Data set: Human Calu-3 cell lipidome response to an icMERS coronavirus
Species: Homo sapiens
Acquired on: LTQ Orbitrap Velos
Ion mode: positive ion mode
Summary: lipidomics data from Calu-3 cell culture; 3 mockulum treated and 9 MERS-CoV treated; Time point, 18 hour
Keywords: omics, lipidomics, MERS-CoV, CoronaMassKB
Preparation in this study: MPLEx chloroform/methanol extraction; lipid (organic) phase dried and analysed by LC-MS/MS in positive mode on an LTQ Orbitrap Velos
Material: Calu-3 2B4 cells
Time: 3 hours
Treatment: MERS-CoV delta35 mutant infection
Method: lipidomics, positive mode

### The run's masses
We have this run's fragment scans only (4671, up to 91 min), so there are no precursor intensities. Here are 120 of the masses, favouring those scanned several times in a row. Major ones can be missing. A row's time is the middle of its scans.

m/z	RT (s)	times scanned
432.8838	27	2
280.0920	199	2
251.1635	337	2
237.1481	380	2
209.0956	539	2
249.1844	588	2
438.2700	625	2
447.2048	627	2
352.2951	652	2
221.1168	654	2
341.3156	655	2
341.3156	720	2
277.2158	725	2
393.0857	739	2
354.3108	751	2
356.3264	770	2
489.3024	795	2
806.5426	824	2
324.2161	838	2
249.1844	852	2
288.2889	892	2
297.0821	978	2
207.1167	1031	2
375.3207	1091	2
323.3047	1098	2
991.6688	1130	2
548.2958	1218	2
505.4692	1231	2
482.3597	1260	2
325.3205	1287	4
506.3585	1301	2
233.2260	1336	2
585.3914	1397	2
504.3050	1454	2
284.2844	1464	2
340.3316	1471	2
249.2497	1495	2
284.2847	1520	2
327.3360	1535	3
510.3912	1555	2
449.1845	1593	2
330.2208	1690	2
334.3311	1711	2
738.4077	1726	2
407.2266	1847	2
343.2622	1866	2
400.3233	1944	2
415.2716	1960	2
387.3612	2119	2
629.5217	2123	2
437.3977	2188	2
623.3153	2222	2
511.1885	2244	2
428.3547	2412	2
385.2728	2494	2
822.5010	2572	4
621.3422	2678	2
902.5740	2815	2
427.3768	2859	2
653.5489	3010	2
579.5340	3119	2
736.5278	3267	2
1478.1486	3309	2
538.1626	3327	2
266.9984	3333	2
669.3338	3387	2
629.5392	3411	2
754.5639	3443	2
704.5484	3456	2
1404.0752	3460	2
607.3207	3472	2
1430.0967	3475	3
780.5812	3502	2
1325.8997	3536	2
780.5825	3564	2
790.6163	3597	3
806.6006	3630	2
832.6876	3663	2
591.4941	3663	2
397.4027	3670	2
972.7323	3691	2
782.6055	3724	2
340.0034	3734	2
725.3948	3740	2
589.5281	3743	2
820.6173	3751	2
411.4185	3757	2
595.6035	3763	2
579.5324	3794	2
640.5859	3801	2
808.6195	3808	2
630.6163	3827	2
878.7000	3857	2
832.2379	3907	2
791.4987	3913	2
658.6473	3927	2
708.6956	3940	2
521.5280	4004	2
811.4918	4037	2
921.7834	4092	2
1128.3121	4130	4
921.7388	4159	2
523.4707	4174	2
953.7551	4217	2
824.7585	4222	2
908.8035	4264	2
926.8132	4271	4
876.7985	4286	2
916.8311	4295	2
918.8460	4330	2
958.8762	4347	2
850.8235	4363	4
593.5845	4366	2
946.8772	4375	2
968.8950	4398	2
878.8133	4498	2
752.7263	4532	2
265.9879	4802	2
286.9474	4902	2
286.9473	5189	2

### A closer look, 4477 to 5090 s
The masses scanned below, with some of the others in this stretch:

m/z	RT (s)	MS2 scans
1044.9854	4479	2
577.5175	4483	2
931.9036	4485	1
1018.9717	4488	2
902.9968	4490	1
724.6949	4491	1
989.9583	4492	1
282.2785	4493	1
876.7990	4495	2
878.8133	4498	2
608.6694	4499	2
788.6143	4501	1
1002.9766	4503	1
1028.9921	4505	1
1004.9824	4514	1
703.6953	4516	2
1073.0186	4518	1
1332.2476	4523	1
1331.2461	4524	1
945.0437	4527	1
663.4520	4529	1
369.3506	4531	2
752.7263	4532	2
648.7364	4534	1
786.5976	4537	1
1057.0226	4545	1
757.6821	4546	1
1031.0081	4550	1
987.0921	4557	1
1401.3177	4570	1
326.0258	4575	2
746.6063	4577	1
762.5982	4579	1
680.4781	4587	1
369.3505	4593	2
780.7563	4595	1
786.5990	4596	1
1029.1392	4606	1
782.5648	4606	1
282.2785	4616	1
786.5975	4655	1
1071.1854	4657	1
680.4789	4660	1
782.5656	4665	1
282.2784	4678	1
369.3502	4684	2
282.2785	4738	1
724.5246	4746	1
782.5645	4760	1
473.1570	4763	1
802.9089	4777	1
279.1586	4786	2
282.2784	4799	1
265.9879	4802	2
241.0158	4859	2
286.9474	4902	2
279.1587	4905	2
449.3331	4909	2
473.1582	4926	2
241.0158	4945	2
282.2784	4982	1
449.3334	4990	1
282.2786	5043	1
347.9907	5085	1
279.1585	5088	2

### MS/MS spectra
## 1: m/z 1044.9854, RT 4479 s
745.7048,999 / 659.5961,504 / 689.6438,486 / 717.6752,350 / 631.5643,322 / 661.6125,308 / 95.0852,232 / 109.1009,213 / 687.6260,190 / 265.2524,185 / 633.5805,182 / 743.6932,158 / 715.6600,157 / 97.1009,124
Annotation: Assigned ions: 745.7048 C49H93O4+, 717.6752 C47H89O4+, 689.6438 C45H85O4+, 661.6125 C43H81O4+, 659.5961 C43H79O4+, 631.5643 C41H75O4+. Best ion formula, uncertain: C67H130NO6+.

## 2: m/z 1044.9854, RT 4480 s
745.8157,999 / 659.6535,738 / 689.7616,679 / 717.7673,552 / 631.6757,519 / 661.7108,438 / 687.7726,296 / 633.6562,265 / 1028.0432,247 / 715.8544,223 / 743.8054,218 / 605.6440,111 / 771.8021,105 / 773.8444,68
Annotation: Assigned product ions: 773.8444 C54H109O+, 745.8157 C52H105O+, 687.7726 C49H99+, 631.6757 C44H87O+. Best ion formula, uncertain: C67H130NO6+.

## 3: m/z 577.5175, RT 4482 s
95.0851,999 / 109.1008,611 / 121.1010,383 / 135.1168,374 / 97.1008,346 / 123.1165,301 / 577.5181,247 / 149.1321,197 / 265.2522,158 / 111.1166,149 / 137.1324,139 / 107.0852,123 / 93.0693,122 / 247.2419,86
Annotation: Composition C37H69O4+; not identified further. Estimated probability 1.00. Likely class: Glycerolipids.

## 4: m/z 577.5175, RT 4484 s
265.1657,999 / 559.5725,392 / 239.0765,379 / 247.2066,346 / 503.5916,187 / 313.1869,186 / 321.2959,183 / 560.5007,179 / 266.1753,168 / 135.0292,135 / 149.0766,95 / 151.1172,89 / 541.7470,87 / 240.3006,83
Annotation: Composition C37H69O4+; not identified further. A better scan would help confirm this. Much of the strong signal is not assigned to this ion.

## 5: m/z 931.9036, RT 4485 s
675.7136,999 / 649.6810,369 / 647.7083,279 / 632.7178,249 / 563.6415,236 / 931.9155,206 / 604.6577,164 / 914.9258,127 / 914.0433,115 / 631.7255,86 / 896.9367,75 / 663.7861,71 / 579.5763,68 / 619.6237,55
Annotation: Best ion formula, uncertain: C61H119O5+. A better scan would help confirm this.

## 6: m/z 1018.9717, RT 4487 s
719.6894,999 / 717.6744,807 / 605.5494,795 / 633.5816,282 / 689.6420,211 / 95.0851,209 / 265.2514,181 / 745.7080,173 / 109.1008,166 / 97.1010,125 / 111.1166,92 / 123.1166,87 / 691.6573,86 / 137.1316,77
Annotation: Lipid: TG 62:1 (C65H124O6, [M+NH4]+). Sum composition; the individual chains are not resolved.

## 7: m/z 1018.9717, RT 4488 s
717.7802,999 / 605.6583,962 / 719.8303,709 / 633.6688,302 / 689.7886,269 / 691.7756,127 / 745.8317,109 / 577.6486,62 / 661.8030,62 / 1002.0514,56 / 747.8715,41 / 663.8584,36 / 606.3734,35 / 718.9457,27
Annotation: Best ion formula, uncertain: C65H128NO6+.

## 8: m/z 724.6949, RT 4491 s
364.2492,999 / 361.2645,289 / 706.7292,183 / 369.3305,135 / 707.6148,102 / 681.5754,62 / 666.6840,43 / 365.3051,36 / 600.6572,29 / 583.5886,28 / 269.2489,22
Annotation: Best ion formula, uncertain: C49H90NO2+. A better scan would help confirm this. Much of the strong signal is not assigned to this ion.

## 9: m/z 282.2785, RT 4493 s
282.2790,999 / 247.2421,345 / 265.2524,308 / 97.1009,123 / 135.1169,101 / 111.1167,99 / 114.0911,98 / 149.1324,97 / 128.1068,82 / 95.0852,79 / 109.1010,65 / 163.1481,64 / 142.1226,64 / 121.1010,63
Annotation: [M+H]+ of FA 18:1 amide, C18H35NO; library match, given at the level the spectrum supports. (fatty acid amide)

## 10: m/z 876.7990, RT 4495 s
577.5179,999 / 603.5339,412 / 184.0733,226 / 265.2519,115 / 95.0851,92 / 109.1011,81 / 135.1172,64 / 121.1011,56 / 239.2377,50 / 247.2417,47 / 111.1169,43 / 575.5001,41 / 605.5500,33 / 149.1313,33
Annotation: Lipid: TG 52:2 (C55H102O6, [M+NH4]+).

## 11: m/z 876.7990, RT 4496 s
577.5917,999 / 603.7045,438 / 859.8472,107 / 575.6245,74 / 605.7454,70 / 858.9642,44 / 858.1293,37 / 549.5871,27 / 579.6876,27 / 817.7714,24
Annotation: Best ion formula, uncertain: C55H106NO6+.

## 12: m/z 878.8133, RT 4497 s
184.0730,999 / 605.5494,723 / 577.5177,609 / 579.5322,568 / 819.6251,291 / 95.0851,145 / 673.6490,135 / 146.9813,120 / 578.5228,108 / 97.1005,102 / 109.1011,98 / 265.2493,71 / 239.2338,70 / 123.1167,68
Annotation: Peaks explained: 605.5494 C39H73O4+, 579.5322 C37H71O4+, 577.5177 C37H69O4+, 95.0851 C7H11+. triacylglycerol; TG 52:1; C55H104O6; [M+NH4]+.

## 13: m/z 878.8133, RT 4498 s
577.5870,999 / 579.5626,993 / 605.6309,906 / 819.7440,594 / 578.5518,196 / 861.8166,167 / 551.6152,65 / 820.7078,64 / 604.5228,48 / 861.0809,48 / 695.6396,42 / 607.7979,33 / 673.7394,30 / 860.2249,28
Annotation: Fragment formulas: 819.7440 C52H99O6+, 578.5518 C37H72NO3+. Best ion formula, uncertain: C55H108NO6+.

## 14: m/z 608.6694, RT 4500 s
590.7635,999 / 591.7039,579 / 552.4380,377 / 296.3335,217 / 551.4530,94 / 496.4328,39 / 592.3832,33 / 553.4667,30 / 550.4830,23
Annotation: Best ion formula, uncertain: C41H86NO+. A better scan would help confirm this.

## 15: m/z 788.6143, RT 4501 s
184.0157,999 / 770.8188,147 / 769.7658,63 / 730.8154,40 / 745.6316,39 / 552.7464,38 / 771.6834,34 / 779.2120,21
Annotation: Probably PC 36:1, C44H86NO8P, as [M+H]+. Estimated probability 0.71.

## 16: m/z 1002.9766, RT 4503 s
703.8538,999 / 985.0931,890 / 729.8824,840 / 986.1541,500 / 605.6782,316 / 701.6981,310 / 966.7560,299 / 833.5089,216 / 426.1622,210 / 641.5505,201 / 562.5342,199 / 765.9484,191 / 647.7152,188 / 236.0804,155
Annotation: Best ion formula, uncertain: C65H128NO5+. A better scan would help confirm this.

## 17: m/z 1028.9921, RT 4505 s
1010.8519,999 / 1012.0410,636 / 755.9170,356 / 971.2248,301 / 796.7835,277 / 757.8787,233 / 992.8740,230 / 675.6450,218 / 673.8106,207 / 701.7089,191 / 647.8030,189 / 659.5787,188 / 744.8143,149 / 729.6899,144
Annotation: Best ion formula, uncertain: C67H130NO5+. A better scan would help confirm this.

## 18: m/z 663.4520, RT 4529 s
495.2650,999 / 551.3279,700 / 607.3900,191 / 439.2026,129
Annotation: [M+H]+, C42H63O4P, c1(C(C)(C)C)cc(C(C)(C)C)ccc1OP(=O)(Oc1ccc(C(C)(C)C)cc1C(C)(C)C)Oc1ccc(C(C)(C)C)cc1C(C)(C)C, Tris(2,4-di-tert-butylphenyl)phosphate [level 2]. (Organic acids and derivatives / Organic phosphoric acids and derivatives)

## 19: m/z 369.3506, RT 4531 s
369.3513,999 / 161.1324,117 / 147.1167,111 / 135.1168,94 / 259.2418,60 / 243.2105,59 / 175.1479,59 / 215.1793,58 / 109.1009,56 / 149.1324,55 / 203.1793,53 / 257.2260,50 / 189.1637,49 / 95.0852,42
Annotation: Composition C27H45+; not identified further. Estimated probability 1.00. Likely class: Steroids and steroid derivatives.

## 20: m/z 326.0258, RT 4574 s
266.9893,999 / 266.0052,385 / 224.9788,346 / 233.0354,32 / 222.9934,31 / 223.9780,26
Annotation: Fragment formulas: 266.9893 C10H7N2O3S2+, 266.0052 C10H8N3O2S2+, 224.9788 C8H5N2O2S2+. C12H12N3O4S2+ fits the precursor's mass; [M+H]+ of C12H11N3O4S2. Structure not assigned.

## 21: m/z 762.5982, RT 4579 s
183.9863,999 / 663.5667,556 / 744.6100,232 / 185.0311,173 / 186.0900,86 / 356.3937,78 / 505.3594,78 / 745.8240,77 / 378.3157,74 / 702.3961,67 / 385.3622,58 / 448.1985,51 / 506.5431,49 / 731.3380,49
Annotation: Assigned ions: 663.5667 C38H80O6P+, 378.3157 C27H40N+. Best ion formula, uncertain: C42H85NO8P+.

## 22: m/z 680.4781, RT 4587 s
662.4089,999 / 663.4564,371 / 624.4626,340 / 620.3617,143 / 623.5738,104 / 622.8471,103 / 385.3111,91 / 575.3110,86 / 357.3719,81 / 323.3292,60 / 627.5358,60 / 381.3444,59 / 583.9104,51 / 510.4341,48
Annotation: Best ion formula, uncertain: C42H67NO4P+. This ion alone may not settle the call. Much of the strong signal is not assigned to this ion.

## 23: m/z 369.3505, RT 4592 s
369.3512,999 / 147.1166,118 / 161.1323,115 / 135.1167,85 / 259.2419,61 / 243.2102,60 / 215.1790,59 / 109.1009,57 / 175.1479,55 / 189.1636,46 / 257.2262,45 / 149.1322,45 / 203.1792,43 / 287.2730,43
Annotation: Composition C27H45+; not identified further. Estimated probability 1.00. Likely class: Steroids and steroid derivatives.

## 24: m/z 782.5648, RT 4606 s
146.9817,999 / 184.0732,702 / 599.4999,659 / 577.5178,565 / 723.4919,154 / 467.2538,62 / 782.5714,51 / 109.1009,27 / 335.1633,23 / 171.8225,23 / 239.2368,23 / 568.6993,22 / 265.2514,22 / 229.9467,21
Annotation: [M+Na]+ of PC 34:1, C42H82NO8P. Estimated probability 0.97.

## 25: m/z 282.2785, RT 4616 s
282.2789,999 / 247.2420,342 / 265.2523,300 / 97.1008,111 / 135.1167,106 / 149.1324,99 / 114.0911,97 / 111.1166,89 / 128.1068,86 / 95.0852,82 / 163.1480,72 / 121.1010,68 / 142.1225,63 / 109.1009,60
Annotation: [M+H]+ of FA 18:1 amide, C18H35NO; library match, given at the level the spectrum supports. Compound class: fatty acid amide.

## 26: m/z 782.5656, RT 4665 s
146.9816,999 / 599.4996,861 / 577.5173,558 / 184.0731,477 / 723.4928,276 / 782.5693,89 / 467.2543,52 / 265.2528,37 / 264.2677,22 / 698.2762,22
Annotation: [M+Na]+ of PC 34:1, C42H82NO8P. Estimated probability 0.97.

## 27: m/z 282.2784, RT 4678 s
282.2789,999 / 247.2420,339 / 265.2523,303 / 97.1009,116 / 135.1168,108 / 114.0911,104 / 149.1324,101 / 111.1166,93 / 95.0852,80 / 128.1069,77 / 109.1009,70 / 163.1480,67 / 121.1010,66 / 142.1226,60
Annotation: C18H35NO, seen as [M+H]+: FA 18:1 amide. Compound class: fatty acid amide.

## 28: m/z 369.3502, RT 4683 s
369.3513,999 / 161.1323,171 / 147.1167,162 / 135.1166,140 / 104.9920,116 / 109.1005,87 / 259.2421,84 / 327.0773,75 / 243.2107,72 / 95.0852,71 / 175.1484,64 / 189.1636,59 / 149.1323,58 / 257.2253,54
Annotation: Fragments: 161.1323 C12H17+, 147.1167 C11H15+, 135.1166 C10H15+, 109.1005 C8H13+. Composition C27H45+; not identified further. Estimated probability 1.00. Likely class: Steroids and steroid derivatives.

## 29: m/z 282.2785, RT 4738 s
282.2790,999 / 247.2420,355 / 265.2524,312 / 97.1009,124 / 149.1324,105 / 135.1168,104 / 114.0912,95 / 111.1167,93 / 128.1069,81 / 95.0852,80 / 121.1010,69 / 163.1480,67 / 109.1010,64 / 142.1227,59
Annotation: Neutral losses: H3N (ammonia) to 265.2524. Lipid FA 18:1 amide (C18H35NO, [M+H]+), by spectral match. The chain is known only by its carbons and double bonds. Class: fatty acid amide.

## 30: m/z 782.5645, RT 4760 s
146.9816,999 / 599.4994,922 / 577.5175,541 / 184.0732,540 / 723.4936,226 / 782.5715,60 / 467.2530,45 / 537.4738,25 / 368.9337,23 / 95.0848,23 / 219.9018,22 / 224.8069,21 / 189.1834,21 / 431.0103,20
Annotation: [M+Na]+ of PC 34:1, C42H82NO8P. Estimated probability 0.97.

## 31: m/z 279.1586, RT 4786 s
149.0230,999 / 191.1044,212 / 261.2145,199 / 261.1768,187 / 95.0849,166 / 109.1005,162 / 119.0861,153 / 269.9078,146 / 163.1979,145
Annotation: Peaks explained: 149.0230 C8H5O3+, 109.1005 C8H13+, 95.0849 C7H11+. C16H23O4+; most likely C16H22O4 as [M+H]+. No structure assigned. Estimated probability 0.95. Likely class: Benzene and substituted derivatives.
Candidates for C16H22O4 [M+H]+, with the chance of each: Dibutyl phthalate, CCCCOC(=O)c1ccccc1C(=O)OCCCC: 30%; not listed: 70%

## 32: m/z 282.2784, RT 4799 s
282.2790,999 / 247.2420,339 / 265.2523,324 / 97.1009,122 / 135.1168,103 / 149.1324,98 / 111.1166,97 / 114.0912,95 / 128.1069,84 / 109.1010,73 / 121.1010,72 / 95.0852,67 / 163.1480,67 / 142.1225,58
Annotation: [M+H]+ of FA 18:1 amide, C18H35NO; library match, given at the level the spectrum supports. (fatty acid amide)

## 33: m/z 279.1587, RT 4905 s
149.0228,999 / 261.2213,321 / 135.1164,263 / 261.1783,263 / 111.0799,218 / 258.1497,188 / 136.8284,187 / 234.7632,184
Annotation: C16H23O4+; most likely C16H22O4 as [M+H]+. No structure assigned. Estimated probability 0.92. Likely class: Benzene and substituted derivatives.
Candidates for C16H22O4 [M+H]+, with the chance of each: Dibutyl phthalate, CCCCOC(=O)c1ccccc1C(=O)OCCCC: 47%; Diisobutyl phthalate, CC(C)COC(=O)c1ccccc1C(=O)OCC(C)C: 4%; Octyl hydrogen phthalate, CCCCCCCCOC(=O)c1ccccc1C(=O)O: 4%; not listed: 45%

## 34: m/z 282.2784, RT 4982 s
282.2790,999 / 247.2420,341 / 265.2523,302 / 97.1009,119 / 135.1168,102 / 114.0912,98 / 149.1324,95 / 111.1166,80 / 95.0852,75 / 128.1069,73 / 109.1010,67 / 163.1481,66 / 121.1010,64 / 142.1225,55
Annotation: [M+H]+ of FA 18:1 amide, C18H35NO; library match, given at the level the spectrum supports. Class: fatty acid amide.

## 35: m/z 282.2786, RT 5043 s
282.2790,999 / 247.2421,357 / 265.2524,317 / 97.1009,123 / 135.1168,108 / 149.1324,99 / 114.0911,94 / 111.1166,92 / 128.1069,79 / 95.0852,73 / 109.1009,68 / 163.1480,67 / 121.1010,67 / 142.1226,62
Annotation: [M+H]+ of FA 18:1 amide, C18H35NO; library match, given at the level the spectrum supports. The chain is known only by its carbons and double bonds. Class: fatty acid amide.

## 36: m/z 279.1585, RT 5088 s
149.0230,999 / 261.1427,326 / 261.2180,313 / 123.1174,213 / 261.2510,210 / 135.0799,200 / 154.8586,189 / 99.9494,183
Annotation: C16H23O4+; most likely C16H22O4 as [M+H]+. No structure assigned. Estimated probability 0.93. Likely class: Benzene and substituted derivatives.
Candidates for C16H22O4 [M+H]+, with the chance of each: Dibutyl phthalate, CCCCOC(=O)c1ccccc1C(=O)OCCCC: 44%; Diisobutyl phthalate, CC(C)COC(=O)c1ccccc1C(=O)OCC(C)C: 5%; Octyl hydrogen phthalate, CCCCCCCCOC(=O)c1ccccc1C(=O)O: 4%; not listed: 47%

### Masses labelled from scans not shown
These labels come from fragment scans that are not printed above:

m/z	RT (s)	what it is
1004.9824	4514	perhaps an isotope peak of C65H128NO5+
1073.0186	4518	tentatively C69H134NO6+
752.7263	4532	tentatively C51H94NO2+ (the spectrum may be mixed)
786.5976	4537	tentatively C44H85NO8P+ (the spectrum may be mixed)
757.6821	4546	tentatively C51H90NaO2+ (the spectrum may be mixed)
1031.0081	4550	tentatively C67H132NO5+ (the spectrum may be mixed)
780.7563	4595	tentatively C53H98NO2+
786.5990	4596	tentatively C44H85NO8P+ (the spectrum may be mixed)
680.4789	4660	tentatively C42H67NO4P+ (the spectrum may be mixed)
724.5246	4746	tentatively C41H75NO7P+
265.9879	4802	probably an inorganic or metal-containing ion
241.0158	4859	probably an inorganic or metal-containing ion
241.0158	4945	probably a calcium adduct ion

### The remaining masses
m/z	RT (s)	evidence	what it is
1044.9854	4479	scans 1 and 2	tentatively C67H130NO6+
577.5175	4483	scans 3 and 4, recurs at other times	C37H69O4+ (perhaps background, or a peak's tail)
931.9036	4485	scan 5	tentatively C61H119O5+
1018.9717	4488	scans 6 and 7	TG 62:1, C65H124O6 [M+NH4]+
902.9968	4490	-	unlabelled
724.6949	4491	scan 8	tentatively C49H90NO2+ (the spectrum may be mixed)
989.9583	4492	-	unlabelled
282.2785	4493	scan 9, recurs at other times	putatively FA 18:1 amide, C18H35NO [M+H]+, usually a lab contaminant (perhaps background, or a peak's tail)
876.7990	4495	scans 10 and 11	TG 52:2, C55H102O6 [M+NH4]+
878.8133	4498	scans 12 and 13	TG 52:1, C55H104O6 [M+NH4]+
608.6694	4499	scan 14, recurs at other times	tentatively C41H86NO+ (perhaps background, or a peak's tail)
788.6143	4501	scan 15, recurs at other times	likely PC 36:1, C44H86NO8P [M+H]+ (perhaps background, or a peak's tail)
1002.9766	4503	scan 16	tentatively C65H128NO5+
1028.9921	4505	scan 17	tentatively C67H130NO5+
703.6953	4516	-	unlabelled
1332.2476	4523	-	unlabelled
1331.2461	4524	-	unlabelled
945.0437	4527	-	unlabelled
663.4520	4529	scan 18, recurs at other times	putatively Tris(2,4-di-tert-butylphenyl)phosphate, C42H63O4P [M+H]+, usually a lab contaminant (perhaps background, or a peak's tail)
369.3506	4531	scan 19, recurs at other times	C27H45+ (perhaps background, or a peak's tail)
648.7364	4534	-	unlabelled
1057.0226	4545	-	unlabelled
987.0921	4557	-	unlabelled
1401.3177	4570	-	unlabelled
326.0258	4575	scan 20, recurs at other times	probably C12H11N3O4S2 [M+H]+ (perhaps background, or a peak's tail)
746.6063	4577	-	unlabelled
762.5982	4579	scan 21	tentatively C42H85NO8P+
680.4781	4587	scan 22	tentatively C42H67NO4P+ (the spectrum may be mixed)
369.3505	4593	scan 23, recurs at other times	C27H45+ (perhaps background, or a peak's tail)
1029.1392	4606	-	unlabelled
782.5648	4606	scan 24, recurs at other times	PC 34:1, C42H82NO8P [M+Na]+ (perhaps background, or a peak's tail)
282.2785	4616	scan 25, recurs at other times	putatively FA 18:1 amide, C18H35NO [M+H]+, usually a lab contaminant (perhaps background, or a peak's tail)
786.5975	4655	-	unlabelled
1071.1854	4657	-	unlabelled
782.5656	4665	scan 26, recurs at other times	PC 34:1, C42H82NO8P [M+Na]+ (perhaps background, or a peak's tail)
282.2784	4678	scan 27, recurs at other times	putatively FA 18:1 amide, C18H35NO [M+H]+, usually a lab contaminant (perhaps background, or a peak's tail)
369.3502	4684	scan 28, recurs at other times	C27H45+ (perhaps background, or a peak's tail)
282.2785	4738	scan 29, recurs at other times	putatively FA 18:1 amide, C18H35NO [M+H]+, usually a lab contaminant (perhaps background, or a peak's tail)
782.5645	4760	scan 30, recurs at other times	PC 34:1, C42H82NO8P [M+Na]+ (perhaps background, or a peak's tail)
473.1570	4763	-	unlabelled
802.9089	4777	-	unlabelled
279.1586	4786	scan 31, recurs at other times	probably C16H22O4 [M+H]+ (perhaps background, or a peak's tail)
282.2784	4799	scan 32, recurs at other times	putatively FA 18:1 amide, C18H35NO [M+H]+, usually a lab contaminant (perhaps background, or a peak's tail)
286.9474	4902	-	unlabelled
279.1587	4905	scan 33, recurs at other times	probably C16H22O4 [M+H]+ (perhaps background, or a peak's tail)
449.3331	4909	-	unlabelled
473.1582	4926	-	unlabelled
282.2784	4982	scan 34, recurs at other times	putatively FA 18:1 amide, C18H35NO [M+H]+, usually a lab contaminant (perhaps background, or a peak's tail)
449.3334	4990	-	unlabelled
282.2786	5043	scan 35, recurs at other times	putatively FA 18:1 amide, C18H35NO [M+H]+, usually a lab contaminant (perhaps background, or a peak's tail)
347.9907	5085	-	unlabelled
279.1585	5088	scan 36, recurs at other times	probably C16H22O4 [M+H]+ (perhaps background, or a peak's tail)